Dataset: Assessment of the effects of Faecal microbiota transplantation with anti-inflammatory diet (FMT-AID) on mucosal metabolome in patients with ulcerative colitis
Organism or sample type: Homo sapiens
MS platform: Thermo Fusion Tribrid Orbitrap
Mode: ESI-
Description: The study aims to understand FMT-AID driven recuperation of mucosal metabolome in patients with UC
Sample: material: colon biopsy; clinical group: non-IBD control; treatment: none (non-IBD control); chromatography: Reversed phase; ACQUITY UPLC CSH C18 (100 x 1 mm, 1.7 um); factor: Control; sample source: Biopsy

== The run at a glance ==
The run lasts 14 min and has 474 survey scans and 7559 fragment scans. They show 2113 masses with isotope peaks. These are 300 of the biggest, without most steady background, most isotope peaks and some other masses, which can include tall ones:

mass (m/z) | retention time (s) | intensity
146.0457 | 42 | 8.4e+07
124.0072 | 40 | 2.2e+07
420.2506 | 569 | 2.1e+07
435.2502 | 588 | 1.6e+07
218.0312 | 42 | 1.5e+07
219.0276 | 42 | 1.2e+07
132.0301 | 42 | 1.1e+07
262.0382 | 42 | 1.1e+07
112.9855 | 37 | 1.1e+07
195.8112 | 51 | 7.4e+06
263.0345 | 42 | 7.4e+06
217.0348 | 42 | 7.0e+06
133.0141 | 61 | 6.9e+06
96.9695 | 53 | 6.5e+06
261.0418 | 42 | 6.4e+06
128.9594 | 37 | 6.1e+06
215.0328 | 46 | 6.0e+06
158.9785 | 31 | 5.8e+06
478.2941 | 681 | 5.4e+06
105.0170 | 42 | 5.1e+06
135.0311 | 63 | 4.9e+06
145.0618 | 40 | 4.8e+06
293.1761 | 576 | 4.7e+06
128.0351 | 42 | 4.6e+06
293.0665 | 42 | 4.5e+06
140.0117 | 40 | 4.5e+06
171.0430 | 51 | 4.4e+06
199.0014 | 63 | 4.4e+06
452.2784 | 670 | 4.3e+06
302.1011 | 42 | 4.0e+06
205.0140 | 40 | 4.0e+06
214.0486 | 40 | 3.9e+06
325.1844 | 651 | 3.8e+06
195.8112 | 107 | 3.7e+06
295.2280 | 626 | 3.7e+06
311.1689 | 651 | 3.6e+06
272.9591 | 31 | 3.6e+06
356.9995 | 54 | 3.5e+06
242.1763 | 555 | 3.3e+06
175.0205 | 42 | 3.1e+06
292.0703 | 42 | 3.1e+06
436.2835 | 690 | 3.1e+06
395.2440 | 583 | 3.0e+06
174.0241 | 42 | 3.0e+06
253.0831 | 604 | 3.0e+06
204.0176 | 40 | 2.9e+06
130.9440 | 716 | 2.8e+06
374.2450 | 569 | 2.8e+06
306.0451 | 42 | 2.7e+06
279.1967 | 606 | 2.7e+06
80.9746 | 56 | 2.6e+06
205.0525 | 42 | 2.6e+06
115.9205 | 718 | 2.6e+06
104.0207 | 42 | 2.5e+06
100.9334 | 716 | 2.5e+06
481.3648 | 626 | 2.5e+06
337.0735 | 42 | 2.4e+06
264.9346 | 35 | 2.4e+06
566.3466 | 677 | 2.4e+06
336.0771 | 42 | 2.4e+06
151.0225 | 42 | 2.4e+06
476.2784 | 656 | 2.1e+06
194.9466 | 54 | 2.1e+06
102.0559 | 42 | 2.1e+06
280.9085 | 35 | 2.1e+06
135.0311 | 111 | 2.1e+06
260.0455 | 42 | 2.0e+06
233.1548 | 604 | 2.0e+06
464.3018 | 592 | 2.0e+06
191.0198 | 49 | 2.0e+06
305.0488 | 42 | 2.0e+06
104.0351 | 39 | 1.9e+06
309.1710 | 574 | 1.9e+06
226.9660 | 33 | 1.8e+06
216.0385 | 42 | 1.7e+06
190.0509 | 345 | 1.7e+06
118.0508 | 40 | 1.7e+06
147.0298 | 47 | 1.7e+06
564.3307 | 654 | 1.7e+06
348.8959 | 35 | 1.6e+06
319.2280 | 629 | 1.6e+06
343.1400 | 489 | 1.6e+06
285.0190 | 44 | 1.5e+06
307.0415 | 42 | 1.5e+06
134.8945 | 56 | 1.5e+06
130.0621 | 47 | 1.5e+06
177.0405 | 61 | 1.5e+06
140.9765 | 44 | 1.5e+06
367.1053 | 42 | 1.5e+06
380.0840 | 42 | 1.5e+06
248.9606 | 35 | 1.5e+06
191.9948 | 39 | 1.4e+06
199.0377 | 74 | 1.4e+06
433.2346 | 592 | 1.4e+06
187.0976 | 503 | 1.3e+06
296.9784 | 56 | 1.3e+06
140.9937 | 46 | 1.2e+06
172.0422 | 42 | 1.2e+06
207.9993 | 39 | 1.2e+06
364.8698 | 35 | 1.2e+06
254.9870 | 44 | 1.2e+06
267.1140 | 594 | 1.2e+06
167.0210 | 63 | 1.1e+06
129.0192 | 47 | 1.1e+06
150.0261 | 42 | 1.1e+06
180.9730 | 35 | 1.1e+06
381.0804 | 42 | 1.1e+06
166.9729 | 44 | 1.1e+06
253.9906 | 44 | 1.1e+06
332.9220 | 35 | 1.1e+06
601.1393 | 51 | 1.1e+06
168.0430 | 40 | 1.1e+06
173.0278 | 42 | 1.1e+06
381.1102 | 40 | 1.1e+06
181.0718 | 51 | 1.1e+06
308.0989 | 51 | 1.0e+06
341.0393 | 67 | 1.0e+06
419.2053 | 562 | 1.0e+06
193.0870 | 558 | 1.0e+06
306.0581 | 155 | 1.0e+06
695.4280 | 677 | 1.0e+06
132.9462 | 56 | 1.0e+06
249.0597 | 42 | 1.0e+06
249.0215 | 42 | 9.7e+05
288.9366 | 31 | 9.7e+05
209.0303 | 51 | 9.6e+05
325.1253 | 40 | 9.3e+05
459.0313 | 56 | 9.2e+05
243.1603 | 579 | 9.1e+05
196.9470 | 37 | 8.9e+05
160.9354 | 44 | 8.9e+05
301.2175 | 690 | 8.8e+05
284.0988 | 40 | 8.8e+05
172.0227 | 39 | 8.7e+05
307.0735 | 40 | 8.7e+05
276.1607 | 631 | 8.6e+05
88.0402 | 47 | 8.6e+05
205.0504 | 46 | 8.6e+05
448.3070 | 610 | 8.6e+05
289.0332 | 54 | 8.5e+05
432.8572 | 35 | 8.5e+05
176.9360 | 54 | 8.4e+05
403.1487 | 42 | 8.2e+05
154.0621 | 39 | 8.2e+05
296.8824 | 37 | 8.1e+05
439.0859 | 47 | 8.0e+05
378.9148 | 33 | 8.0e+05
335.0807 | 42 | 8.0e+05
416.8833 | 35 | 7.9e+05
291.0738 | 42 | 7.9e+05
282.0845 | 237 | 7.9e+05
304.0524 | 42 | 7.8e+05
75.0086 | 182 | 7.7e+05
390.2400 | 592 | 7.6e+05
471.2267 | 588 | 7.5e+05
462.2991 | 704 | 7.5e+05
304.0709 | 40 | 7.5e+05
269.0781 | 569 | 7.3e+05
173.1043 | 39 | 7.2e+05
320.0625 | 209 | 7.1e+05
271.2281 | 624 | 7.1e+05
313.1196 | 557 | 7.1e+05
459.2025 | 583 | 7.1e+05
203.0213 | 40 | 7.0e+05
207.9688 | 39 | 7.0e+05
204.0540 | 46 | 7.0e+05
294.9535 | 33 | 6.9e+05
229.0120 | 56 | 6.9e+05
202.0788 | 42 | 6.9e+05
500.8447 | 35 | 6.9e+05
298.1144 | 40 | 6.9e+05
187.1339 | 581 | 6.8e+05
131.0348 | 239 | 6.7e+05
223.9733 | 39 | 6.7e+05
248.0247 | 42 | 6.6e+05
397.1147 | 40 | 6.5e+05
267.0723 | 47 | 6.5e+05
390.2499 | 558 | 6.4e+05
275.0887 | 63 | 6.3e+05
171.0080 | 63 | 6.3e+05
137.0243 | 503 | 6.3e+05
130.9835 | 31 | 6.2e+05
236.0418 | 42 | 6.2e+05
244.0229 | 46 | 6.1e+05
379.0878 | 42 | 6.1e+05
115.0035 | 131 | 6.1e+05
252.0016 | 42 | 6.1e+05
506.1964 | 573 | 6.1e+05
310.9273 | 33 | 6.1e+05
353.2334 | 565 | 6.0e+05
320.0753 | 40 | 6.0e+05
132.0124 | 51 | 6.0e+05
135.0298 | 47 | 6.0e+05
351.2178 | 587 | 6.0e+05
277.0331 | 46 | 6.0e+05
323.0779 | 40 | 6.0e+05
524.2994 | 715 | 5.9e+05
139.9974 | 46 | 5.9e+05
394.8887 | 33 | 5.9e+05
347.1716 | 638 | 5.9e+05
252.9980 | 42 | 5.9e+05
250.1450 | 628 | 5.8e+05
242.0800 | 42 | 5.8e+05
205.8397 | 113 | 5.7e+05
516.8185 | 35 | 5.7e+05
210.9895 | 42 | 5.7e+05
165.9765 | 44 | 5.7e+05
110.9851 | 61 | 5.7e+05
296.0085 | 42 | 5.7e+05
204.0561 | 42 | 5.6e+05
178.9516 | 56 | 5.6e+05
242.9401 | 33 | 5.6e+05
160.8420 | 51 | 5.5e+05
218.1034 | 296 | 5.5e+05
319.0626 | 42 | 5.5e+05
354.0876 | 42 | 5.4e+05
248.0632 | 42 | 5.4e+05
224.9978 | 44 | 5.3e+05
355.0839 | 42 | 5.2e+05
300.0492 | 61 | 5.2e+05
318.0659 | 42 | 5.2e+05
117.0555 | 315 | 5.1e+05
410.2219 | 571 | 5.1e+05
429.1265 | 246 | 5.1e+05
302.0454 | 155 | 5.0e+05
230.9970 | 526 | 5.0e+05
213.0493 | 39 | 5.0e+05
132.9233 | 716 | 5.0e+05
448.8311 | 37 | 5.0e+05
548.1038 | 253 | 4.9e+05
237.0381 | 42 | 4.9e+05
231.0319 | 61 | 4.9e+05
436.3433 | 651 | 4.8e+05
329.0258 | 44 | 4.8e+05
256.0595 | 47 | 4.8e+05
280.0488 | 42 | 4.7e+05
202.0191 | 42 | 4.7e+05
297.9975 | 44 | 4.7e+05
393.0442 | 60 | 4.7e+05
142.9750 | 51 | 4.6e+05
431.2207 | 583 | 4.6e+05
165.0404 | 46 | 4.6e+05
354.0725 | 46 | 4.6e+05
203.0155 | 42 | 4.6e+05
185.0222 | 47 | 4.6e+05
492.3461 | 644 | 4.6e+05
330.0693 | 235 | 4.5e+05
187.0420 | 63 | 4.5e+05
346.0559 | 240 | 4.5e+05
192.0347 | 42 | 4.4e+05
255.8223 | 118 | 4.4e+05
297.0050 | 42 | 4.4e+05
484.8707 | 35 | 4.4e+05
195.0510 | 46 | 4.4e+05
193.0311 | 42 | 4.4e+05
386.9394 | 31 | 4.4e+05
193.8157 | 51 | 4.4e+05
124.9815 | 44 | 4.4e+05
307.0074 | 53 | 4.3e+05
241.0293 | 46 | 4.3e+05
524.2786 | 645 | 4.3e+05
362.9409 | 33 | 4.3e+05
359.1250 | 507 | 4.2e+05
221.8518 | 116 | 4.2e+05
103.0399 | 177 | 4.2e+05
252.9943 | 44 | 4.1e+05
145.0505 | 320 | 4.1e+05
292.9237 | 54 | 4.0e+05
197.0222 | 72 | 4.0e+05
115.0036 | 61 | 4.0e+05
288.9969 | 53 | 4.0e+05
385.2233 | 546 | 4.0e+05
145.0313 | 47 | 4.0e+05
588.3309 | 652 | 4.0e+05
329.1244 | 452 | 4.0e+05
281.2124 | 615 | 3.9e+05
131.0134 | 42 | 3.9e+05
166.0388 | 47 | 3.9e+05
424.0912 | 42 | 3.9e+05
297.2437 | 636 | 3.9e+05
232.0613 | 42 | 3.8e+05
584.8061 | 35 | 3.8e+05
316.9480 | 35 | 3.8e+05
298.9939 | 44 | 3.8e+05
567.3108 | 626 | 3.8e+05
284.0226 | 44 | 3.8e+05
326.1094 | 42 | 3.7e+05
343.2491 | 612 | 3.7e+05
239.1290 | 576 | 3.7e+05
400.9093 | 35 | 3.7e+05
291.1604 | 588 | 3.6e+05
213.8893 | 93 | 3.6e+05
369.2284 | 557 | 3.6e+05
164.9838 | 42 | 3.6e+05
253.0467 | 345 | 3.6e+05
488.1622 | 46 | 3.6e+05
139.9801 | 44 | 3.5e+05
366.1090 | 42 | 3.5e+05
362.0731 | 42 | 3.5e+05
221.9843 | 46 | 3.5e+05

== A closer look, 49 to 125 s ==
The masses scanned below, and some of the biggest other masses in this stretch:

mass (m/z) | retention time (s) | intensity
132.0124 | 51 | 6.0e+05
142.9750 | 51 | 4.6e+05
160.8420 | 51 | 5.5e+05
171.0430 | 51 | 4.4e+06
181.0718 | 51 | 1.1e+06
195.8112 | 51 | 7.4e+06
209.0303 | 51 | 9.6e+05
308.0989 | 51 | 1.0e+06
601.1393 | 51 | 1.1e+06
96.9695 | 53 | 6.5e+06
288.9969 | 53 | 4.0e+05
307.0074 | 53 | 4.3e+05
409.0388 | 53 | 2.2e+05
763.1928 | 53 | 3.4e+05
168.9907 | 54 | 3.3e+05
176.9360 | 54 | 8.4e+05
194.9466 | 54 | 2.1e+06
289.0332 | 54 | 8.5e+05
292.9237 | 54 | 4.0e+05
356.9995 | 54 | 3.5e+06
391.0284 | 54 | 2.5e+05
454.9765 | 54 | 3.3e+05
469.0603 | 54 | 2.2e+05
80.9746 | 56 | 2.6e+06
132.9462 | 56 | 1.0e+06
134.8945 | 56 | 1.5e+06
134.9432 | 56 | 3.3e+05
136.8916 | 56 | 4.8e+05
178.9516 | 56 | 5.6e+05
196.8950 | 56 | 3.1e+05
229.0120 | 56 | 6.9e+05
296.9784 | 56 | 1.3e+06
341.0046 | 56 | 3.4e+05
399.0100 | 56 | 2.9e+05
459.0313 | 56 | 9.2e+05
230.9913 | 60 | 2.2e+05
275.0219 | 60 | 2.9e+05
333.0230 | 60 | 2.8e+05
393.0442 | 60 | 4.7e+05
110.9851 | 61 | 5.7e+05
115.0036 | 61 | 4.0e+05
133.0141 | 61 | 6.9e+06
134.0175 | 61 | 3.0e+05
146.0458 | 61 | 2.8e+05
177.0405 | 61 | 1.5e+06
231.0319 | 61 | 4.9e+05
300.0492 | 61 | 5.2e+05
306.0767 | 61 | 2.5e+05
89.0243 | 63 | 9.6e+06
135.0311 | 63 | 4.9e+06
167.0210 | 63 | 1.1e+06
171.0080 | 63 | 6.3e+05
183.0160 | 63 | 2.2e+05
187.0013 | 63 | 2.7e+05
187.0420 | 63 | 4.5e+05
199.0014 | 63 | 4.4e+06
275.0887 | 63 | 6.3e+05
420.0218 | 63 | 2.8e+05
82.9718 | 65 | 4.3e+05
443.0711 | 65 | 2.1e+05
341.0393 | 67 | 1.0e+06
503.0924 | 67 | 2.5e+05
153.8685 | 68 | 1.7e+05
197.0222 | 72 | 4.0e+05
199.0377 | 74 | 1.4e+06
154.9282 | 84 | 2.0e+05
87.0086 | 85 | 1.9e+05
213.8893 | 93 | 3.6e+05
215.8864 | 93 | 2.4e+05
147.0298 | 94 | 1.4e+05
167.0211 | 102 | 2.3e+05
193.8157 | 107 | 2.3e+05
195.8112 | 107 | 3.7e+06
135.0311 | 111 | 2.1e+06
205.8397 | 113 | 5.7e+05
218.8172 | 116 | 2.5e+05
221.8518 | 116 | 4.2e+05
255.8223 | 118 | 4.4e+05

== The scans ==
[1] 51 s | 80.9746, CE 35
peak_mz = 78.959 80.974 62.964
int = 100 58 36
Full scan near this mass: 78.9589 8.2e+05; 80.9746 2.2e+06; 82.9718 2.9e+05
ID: Composition H2O3P-; not identified further. Possibly formed in the source.

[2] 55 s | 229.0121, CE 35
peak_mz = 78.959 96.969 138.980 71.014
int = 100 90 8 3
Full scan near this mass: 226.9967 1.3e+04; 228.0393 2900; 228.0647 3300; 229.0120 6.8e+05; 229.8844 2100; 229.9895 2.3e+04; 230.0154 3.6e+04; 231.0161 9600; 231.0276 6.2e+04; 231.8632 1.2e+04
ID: [M-H]- of C5H11O8P; best candidate, uncertain: Ribose-5-phosphate, O=CC(O)C(O)C(O)COP(=O)(O)O. (p = 0.59).
Fragment ions:
m/z 138.980 C2H4O5P- loss of C3H6O3
m/z 96.969 H2O4P-
m/z 78.959 O3P-
Ranked candidates for C5H11O8P [M-H]-:
0.59 Ribose-5-phosphate, O=CC(O)C(O)C(O)COP(=O)(O)O
0.08 Ribose 5-phosphate, O=P(O)(O)OCC1OC(O)C(O)C1O
0.33 other

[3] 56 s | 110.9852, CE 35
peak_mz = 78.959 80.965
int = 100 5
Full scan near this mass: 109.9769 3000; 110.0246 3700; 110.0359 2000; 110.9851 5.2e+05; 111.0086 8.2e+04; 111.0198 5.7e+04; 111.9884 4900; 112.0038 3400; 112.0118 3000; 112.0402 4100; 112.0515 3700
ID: [M-H]- of CH5O4P, probably Methyl dihydrogen phosphate, COP(=O)(O)O. (p = 0.81).
Fragment ions:
m/z 78.959 O3P- metaphosphate
Ranked candidates for CH5O4P [M-H]-:
0.81 Methyl dihydrogen phosphate, COP(=O)(O)O
0.19 other

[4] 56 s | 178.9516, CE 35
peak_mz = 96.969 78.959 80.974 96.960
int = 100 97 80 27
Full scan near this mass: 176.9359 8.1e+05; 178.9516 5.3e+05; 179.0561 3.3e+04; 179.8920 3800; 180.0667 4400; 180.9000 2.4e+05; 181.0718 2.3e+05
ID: Likely inorganic or metal-containing ion. (p = 0.80)

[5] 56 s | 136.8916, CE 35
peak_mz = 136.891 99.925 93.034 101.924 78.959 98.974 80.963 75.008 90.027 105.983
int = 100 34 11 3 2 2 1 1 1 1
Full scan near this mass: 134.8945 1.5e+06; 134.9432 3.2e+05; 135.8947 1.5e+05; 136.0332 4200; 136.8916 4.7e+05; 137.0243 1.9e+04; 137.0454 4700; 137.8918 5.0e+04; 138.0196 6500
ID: Likely inorganic or metal-containing ion. (p = 0.80)

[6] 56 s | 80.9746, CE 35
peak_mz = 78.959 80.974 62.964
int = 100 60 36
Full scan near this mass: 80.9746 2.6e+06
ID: Composition H2O3P-; not identified further. Possibly formed in the source.

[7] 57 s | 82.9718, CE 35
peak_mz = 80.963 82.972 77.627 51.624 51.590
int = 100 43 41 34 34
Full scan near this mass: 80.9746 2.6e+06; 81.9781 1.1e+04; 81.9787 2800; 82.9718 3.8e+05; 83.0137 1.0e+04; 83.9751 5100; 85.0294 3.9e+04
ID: Likely inorganic or metal-containing ion. This scan alone may not settle the call. (p = 0.78)

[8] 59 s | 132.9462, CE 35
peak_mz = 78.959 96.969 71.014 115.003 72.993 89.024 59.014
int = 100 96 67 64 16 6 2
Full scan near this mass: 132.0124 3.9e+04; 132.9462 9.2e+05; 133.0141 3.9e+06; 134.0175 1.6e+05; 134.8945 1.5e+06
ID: Likely inorganic or metal-containing ion. (p = 0.80) The spectrum may be mixed.

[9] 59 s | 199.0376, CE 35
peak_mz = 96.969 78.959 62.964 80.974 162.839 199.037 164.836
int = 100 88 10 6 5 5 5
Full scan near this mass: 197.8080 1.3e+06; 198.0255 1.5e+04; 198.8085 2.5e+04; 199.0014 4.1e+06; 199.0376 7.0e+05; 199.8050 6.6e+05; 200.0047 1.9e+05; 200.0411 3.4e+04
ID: Likely formula C5H13O6P ([M-H]-, ion C5H12O6P-). This scan alone may not settle the call. (p = 0.88) The spectrum may be mixed.
Fragment ions:
m/z 199.037 precursor
m/z 96.969 H2O4P-
m/z 80.974 H2O3P-
m/z 78.959 O3P-
Ranked candidates for C5H13O6P [M-H]-:
0.09 [(2R,3S)-2,3,4-trihydroxypentyl] dihydrogen phosphite, CC(O)C(O)C(O)COP(O)O
0.03 OCC(CO)(CO)COP(O)O
0.88 other

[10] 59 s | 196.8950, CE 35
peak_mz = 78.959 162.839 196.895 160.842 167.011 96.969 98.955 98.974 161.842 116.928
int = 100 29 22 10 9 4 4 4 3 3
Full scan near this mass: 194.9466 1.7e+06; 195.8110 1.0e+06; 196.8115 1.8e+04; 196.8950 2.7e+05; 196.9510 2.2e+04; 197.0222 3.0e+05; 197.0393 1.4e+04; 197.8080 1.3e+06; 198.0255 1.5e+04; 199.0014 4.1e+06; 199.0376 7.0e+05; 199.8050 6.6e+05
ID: Likely inorganic or metal-containing ion. (p = 0.80) The spectrum may be mixed.

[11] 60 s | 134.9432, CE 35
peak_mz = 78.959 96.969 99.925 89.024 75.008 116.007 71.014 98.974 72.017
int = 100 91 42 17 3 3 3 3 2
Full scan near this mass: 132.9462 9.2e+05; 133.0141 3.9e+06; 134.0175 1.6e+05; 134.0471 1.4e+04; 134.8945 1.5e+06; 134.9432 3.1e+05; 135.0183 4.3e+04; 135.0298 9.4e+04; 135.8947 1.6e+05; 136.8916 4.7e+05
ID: Likely inorganic or metal-containing ion. (p = 0.80) The spectrum may be mixed.

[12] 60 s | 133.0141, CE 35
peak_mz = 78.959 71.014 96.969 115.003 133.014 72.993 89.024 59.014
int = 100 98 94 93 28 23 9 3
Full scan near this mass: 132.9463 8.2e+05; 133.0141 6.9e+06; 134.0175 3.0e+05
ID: Composition C4H5O5-; not identified further. (p = 0.99).
Fragment ions:
m/z 133.014 precursor
m/z 115.003 C4H3O4- loss of H2O
m/z 89.024 C3H5O3- loss of CO2
m/z 72.993 C2HO3- loss of C2H4O2
m/z 71.014 C3H3O2- loss of CH2O3

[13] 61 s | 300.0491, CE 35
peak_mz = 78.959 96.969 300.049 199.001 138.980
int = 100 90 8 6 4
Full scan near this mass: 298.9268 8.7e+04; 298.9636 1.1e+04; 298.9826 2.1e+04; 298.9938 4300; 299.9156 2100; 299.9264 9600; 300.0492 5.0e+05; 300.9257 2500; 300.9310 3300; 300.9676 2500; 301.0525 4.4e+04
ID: [M-H]- of C8H16NO9P; best candidate, uncertain: N-Acetyl-D-Glucosamine 6-Phosphate, CC(=O)NC1C(O)OC(COP(=O)(O)O)C(O)C1O. (p = 0.61). Likely class: Organooxygen compounds.
Fragment ions:
m/z 300.049 precursor
m/z 199.001 C4H8O7P-
m/z 138.980 C2H4O5P-
m/z 96.969 H2O4P-
m/z 78.959 O3P-
Ranked candidates for C8H16NO9P [M-H]-:
0.61 N-Acetyl-D-Glucosamine 6-Phosphate, CC(=O)NC1C(O)OC(COP(=O)(O)O)C(O)C1O
0.07 CC(=O)NC(C=O)C(O)C(O)C(O)COP(=O)(O)O
0.32 other

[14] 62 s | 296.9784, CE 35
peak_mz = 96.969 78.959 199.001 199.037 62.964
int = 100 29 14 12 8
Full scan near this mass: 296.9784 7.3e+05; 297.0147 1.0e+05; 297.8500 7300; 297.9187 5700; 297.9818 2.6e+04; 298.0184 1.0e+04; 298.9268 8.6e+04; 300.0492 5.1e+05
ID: Likely formula C4H12O11P2 ([M-H]-, ion C4H11O11P2-). (p = 0.98).
Fragment ions:
m/z 199.001 C4H8O7P- loss of H3PO4
m/z 96.969 H2O4P-
m/z 78.959 O3P-
Ranked candidates for C4H12O11P2 [M-H]-:
0.14 O=P(O)(O)OCC(O)C(O)C(O)OP(=O)(O)O (in silico)
0.11 O=P(O)(O)OP(=O)(O)OC(O)C(O)C(O)CO
0.03 O=P(O)(O)OCC(O)C(COP(=O)(O)O)OO (in silico)
0.72 other

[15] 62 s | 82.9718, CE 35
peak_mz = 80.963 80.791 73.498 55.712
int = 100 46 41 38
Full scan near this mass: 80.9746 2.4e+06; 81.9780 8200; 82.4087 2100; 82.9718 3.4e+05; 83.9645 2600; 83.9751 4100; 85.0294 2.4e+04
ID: Likely inorganic or metal-containing ion. This scan alone may not settle the call. (p = 0.78)

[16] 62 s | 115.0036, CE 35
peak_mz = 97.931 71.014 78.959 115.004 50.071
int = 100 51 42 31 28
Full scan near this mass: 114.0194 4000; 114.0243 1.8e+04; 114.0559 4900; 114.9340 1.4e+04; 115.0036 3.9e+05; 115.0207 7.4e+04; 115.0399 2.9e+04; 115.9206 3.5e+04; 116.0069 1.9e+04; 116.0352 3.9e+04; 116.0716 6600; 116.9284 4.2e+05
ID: Appears at about the same time as scan 12, whose fragments include this mass, so it may be a piece broken off in the ion source. From this scan alone: Best ion formula, uncertain: C4H3O4-. Possibly formed in the source.

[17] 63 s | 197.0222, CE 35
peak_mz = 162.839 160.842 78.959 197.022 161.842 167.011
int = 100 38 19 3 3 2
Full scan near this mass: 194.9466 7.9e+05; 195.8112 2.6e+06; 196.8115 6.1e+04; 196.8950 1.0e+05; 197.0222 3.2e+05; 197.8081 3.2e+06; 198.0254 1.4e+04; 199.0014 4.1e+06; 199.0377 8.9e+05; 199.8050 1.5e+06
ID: Likely inorganic or metal-containing ion. (p = 0.80)

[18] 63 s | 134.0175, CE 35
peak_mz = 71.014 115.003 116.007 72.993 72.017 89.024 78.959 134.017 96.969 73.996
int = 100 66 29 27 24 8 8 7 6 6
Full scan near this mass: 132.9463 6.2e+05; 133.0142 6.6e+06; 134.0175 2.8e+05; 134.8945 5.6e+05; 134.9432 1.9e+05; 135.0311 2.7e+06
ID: Likely formula C4H6O5 ([M-H]-, ion C4H5O5-). What was isolated is the M+1 isotope of that ion. (p = 0.80)

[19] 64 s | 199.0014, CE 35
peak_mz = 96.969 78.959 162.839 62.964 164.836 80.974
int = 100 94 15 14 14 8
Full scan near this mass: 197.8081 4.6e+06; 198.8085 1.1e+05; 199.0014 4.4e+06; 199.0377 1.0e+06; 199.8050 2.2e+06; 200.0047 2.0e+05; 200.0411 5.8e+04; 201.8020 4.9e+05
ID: Composition C4H8O7P-; not identified further. (p = 1.00).
Fragment ions:
m/z 96.969 H2O4P-
m/z 80.974 H2O3P-
m/z 78.959 O3P-

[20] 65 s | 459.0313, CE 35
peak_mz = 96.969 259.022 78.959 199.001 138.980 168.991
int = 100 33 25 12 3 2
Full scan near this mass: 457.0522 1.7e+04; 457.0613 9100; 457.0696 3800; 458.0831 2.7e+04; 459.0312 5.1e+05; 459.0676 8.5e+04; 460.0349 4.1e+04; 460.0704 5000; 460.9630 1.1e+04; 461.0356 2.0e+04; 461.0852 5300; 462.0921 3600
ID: Comes out with scan 2, and together they fit one molecule, C5H11O8P, as [M-H]- there and [2M-H]- here. So this ion is probably C10H21O16P2-.
Fragment ions:
m/z 259.022 C6H12O9P-
m/z 199.001 C4H8O7P-
m/z 96.969 H2O4P-
m/z 78.959 O3P-

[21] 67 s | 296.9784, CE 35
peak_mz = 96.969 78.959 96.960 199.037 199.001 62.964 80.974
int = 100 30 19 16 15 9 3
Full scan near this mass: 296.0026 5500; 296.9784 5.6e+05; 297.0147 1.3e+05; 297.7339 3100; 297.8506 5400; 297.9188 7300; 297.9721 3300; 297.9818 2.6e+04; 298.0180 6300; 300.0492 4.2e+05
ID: Likely formula C4H12O11P2 ([M-H]-, ion C4H11O11P2-). (p = 0.98).
Fragment ions:
m/z 199.001 C4H8O7P- loss of H3PO4
m/z 96.969 H2O4P-
m/z 78.959 O3P-
Ranked candidates for C4H12O11P2 [M-H]-:
0.14 O=P(O)(O)OCC(O)C(O)C(O)OP(=O)(O)O (in silico)
0.11 O=P(O)(O)OP(=O)(O)OC(O)C(O)C(O)CO
0.03 O=P(O)(O)OCC(O)C(COP(=O)(O)O)OO (in silico)
0.72 other

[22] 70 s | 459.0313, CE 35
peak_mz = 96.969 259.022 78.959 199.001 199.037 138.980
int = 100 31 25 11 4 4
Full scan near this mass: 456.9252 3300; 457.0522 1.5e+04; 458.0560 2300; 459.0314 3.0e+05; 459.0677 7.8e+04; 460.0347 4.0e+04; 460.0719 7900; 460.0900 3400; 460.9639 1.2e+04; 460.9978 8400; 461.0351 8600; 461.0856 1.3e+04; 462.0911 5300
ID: This mass peaks at the same time as that of scan 2, and together they fit one molecule, C5H11O8P, as [M-H]- there and [2M-H]- here. The ion is then C10H21O16P2-.
Fragment ions:
m/z 259.022 C6H12O9P-
m/z 199.001 C4H8O7P-
m/z 96.969 H2O4P-
m/z 78.959 O3P-

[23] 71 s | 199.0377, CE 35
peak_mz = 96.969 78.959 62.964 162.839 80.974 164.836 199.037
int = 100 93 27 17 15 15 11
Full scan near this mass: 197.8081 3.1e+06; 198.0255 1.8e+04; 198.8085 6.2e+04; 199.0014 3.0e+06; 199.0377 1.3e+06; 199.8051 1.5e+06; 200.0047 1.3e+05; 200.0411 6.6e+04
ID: Composition C5H12O6P-; not identified further. (p = 0.94).
Fragment ions:
m/z 199.037 precursor
m/z 96.969 H2O4P-
m/z 80.974 H2O3P-
m/z 78.959 O3P-
Ranked candidates for C5H13O6P [M-H]-:
0.18 OCC(CO)(CO)COP(O)O
0.06 [(2R,3S)-2,3,4-trihydroxypentyl] dihydrogen phosphite, CC(O)C(O)C(O)COP(O)O
0.76 other

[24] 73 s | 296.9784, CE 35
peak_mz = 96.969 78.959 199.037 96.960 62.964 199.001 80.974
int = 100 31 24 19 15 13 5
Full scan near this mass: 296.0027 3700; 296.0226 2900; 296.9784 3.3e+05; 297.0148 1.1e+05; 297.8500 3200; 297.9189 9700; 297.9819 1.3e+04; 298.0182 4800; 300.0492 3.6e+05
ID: Likely formula C4H12O11P2 ([M-H]-, ion C4H11O11P2-). (p = 0.98).
Fragment ions:
m/z 199.001 C4H8O7P- loss of H3PO4
m/z 96.969 H2O4P-
m/z 80.974 H2O3P-
m/z 78.959 O3P-
Ranked candidates for C4H12O11P2 [M-H]-:
0.14 O=P(O)(O)OCC(O)C(O)C(O)OP(=O)(O)O (in silico)
0.11 O=P(O)(O)OP(=O)(O)OC(O)C(O)C(O)CO
0.03 O=P(O)(O)OCC(O)C(COP(=O)(O)O)OO (in silico)
0.72 other

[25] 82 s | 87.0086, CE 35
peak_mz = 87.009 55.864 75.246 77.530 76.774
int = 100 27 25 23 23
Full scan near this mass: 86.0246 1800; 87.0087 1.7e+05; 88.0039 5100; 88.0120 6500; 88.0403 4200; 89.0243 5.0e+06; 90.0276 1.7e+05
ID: Composition C3H3O3-; not identified further. Possibly formed in the source.

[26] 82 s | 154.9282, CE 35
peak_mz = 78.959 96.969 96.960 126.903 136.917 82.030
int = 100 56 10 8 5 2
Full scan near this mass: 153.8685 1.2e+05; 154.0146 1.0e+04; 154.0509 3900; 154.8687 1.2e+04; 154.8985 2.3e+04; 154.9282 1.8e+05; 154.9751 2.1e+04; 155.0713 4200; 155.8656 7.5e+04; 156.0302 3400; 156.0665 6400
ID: Likely inorganic or metal-containing ion. (p = 0.80)

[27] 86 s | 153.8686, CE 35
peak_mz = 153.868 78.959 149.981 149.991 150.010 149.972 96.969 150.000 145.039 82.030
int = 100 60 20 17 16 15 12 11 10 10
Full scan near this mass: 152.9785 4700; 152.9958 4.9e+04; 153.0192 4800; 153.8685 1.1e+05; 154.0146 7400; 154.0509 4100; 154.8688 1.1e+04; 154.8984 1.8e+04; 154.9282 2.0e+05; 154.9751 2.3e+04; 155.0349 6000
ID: Likely inorganic or metal-containing ion. This scan alone may not settle the call. (p = 0.78)

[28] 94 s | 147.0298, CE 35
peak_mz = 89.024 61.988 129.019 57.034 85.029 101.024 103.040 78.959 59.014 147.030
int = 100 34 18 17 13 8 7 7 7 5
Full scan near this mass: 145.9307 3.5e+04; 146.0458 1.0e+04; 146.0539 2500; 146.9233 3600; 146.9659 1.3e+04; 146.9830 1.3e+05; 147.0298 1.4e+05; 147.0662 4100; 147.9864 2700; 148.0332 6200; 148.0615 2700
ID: Composition C5H7O5-; not identified further. (p = 0.99).
Fragment ions:
m/z 147.030 precursor
m/z 129.019 C5H5O4- loss of H2O
m/z 103.040 C4H7O3- loss of CO2
m/z 101.024 C4H5O3- loss of CH2O2
m/z 89.024 C3H5O3- loss of C2H2O2
m/z 85.029 C4H5O2- loss of CH2O3
m/z 59.014 C2H3O2- loss of C3H4O3
m/z 57.034 C3H5O- loss of C2H2O4

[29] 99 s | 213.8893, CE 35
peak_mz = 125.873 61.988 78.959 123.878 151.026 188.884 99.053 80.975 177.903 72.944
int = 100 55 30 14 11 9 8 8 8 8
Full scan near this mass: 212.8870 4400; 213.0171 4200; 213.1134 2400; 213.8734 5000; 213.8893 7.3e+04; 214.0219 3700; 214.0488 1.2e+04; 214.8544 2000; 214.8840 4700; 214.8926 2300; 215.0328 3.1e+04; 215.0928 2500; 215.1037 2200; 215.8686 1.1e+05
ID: Likely inorganic or metal-containing ion. (p = 0.80)

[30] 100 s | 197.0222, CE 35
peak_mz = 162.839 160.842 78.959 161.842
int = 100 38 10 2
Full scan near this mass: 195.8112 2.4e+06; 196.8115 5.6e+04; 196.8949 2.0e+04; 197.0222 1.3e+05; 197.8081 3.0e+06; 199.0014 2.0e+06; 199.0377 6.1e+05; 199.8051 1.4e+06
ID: Likely inorganic or metal-containing ion. (p = 0.80)

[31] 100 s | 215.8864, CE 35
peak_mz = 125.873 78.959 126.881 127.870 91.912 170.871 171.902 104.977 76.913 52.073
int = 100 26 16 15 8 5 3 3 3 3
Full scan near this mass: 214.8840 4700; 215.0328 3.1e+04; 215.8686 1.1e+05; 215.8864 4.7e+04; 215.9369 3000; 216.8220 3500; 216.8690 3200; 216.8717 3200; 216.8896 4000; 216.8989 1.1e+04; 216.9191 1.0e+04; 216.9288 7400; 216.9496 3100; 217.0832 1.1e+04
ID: Likely inorganic or metal-containing ion. (p = 0.80) The spectrum may be mixed.

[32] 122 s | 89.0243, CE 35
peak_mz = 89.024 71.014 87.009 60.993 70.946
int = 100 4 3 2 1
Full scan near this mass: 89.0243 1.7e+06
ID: [M-H]- of C3H6O3, probably Lactic acid, CC(O)C(=O)O. (p = 0.86).
Fragment ions:
m/z 89.024 precursor
m/z 71.014 C3H3O2- loss of H2O
m/z 60.993 CHO3- loss of C2H4
Ranked candidates for C3H6O3 [M-H]-:
0.86 Lactic acid, CC(O)C(=O)O
0.06 Dihydroxyacetone, O=C(CO)CO
0.08 other

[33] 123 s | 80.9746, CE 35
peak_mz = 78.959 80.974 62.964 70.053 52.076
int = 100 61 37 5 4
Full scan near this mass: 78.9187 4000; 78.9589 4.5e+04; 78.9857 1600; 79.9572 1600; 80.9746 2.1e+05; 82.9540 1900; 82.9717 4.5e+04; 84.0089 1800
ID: Composition H2O3P-; not identified further. Possibly formed in the source.

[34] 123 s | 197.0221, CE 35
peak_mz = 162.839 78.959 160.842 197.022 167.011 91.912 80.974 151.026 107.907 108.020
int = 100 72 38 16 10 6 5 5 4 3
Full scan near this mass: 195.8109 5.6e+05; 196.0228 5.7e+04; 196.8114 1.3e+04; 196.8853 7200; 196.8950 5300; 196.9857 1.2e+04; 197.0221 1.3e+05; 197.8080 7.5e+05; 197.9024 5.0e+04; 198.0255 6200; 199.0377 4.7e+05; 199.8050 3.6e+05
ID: Likely inorganic or metal-containing ion. (p = 0.80)

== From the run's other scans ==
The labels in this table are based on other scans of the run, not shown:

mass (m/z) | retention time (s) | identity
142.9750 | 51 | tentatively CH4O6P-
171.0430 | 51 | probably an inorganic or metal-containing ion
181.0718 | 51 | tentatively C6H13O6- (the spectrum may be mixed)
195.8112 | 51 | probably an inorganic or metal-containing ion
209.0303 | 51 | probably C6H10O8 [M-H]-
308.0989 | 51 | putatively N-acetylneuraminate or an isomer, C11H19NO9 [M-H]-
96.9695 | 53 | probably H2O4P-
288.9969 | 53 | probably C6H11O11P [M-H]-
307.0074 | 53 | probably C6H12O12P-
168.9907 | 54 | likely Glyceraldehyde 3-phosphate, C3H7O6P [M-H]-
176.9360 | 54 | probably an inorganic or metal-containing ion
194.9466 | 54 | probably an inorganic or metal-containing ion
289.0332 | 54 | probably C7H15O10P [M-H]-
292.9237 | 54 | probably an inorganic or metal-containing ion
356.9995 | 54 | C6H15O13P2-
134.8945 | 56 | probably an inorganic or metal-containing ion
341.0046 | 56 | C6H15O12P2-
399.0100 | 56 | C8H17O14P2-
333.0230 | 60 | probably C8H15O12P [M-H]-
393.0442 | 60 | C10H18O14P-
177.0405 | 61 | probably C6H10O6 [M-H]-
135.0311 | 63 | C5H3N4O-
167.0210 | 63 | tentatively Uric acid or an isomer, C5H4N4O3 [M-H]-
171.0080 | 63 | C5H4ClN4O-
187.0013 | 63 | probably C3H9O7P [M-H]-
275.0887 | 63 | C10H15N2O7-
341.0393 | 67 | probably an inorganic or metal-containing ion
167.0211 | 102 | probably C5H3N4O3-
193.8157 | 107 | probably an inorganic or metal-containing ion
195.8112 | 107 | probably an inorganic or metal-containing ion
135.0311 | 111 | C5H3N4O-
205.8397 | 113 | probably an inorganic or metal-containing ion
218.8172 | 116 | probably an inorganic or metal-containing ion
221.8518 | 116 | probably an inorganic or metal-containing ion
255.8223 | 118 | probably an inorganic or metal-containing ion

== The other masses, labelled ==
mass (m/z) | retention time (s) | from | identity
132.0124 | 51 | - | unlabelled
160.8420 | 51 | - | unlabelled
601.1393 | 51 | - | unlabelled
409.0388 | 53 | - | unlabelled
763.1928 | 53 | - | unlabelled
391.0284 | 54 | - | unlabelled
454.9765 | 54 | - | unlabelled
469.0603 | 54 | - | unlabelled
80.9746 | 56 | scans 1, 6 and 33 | probably H2O3P-
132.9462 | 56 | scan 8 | probably an inorganic or metal-containing ion
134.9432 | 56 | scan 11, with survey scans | probably an isotope peak of 132.9462
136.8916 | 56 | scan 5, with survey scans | probably an isotope peak of 134.8945
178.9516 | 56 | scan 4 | probably an inorganic or metal-containing ion
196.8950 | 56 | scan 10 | probably an inorganic or metal-containing ion
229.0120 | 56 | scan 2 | tentatively Ribose-5-phosphate, C5H11O8P [M-H]-
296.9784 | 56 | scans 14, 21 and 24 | probably C4H12O11P2 [M-H]-
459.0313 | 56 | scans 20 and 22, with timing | probably [2M-H]- of the molecule that gives 229.0120 (tentatively Ribose-5-phosphate)
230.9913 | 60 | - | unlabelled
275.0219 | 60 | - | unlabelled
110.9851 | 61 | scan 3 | likely Methyl dihydrogen phosphate, CH5O4P [M-H]-
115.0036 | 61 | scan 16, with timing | C4H3O4-, probably an in-source fragment of the molecule that gives 133.0141 (C4H5O5-)
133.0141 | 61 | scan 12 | C4H5O5-
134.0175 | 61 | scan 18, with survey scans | probably an isotope peak of 133.0141
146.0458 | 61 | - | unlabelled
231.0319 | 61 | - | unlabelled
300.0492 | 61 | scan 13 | tentatively N-Acetyl-D-Glucosamine 6-Phosphate, C8H16NO9P [M-H]-
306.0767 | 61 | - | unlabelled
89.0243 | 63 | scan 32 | likely Lactic acid, C3H6O3 [M-H]-
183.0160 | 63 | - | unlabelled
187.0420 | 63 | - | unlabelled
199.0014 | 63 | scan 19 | C4H8O7P-
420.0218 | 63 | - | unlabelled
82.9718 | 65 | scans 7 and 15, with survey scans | probably an isotope peak of 80.9746
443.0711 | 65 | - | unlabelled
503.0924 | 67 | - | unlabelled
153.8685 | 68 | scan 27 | probably an inorganic or metal-containing ion
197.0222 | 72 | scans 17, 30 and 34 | probably an inorganic or metal-containing ion
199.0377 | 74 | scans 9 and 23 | probably C5H13O6P [M-H]- (the spectrum may be mixed)
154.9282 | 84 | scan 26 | probably an inorganic or metal-containing ion
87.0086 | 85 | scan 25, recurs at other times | probably C3H3O3- (perhaps background, or a peak's tail)
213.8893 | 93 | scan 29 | probably an inorganic or metal-containing ion
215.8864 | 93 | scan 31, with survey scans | probably an isotope peak of 213.8893
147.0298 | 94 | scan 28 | C5H7O5-

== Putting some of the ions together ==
- At 56 s, 2 masses probably come from one molecule, tentatively Ribose-5-phosphate (C5H11O8P): 229.0120 [M-H]- and 459.0313 [2M-H]-.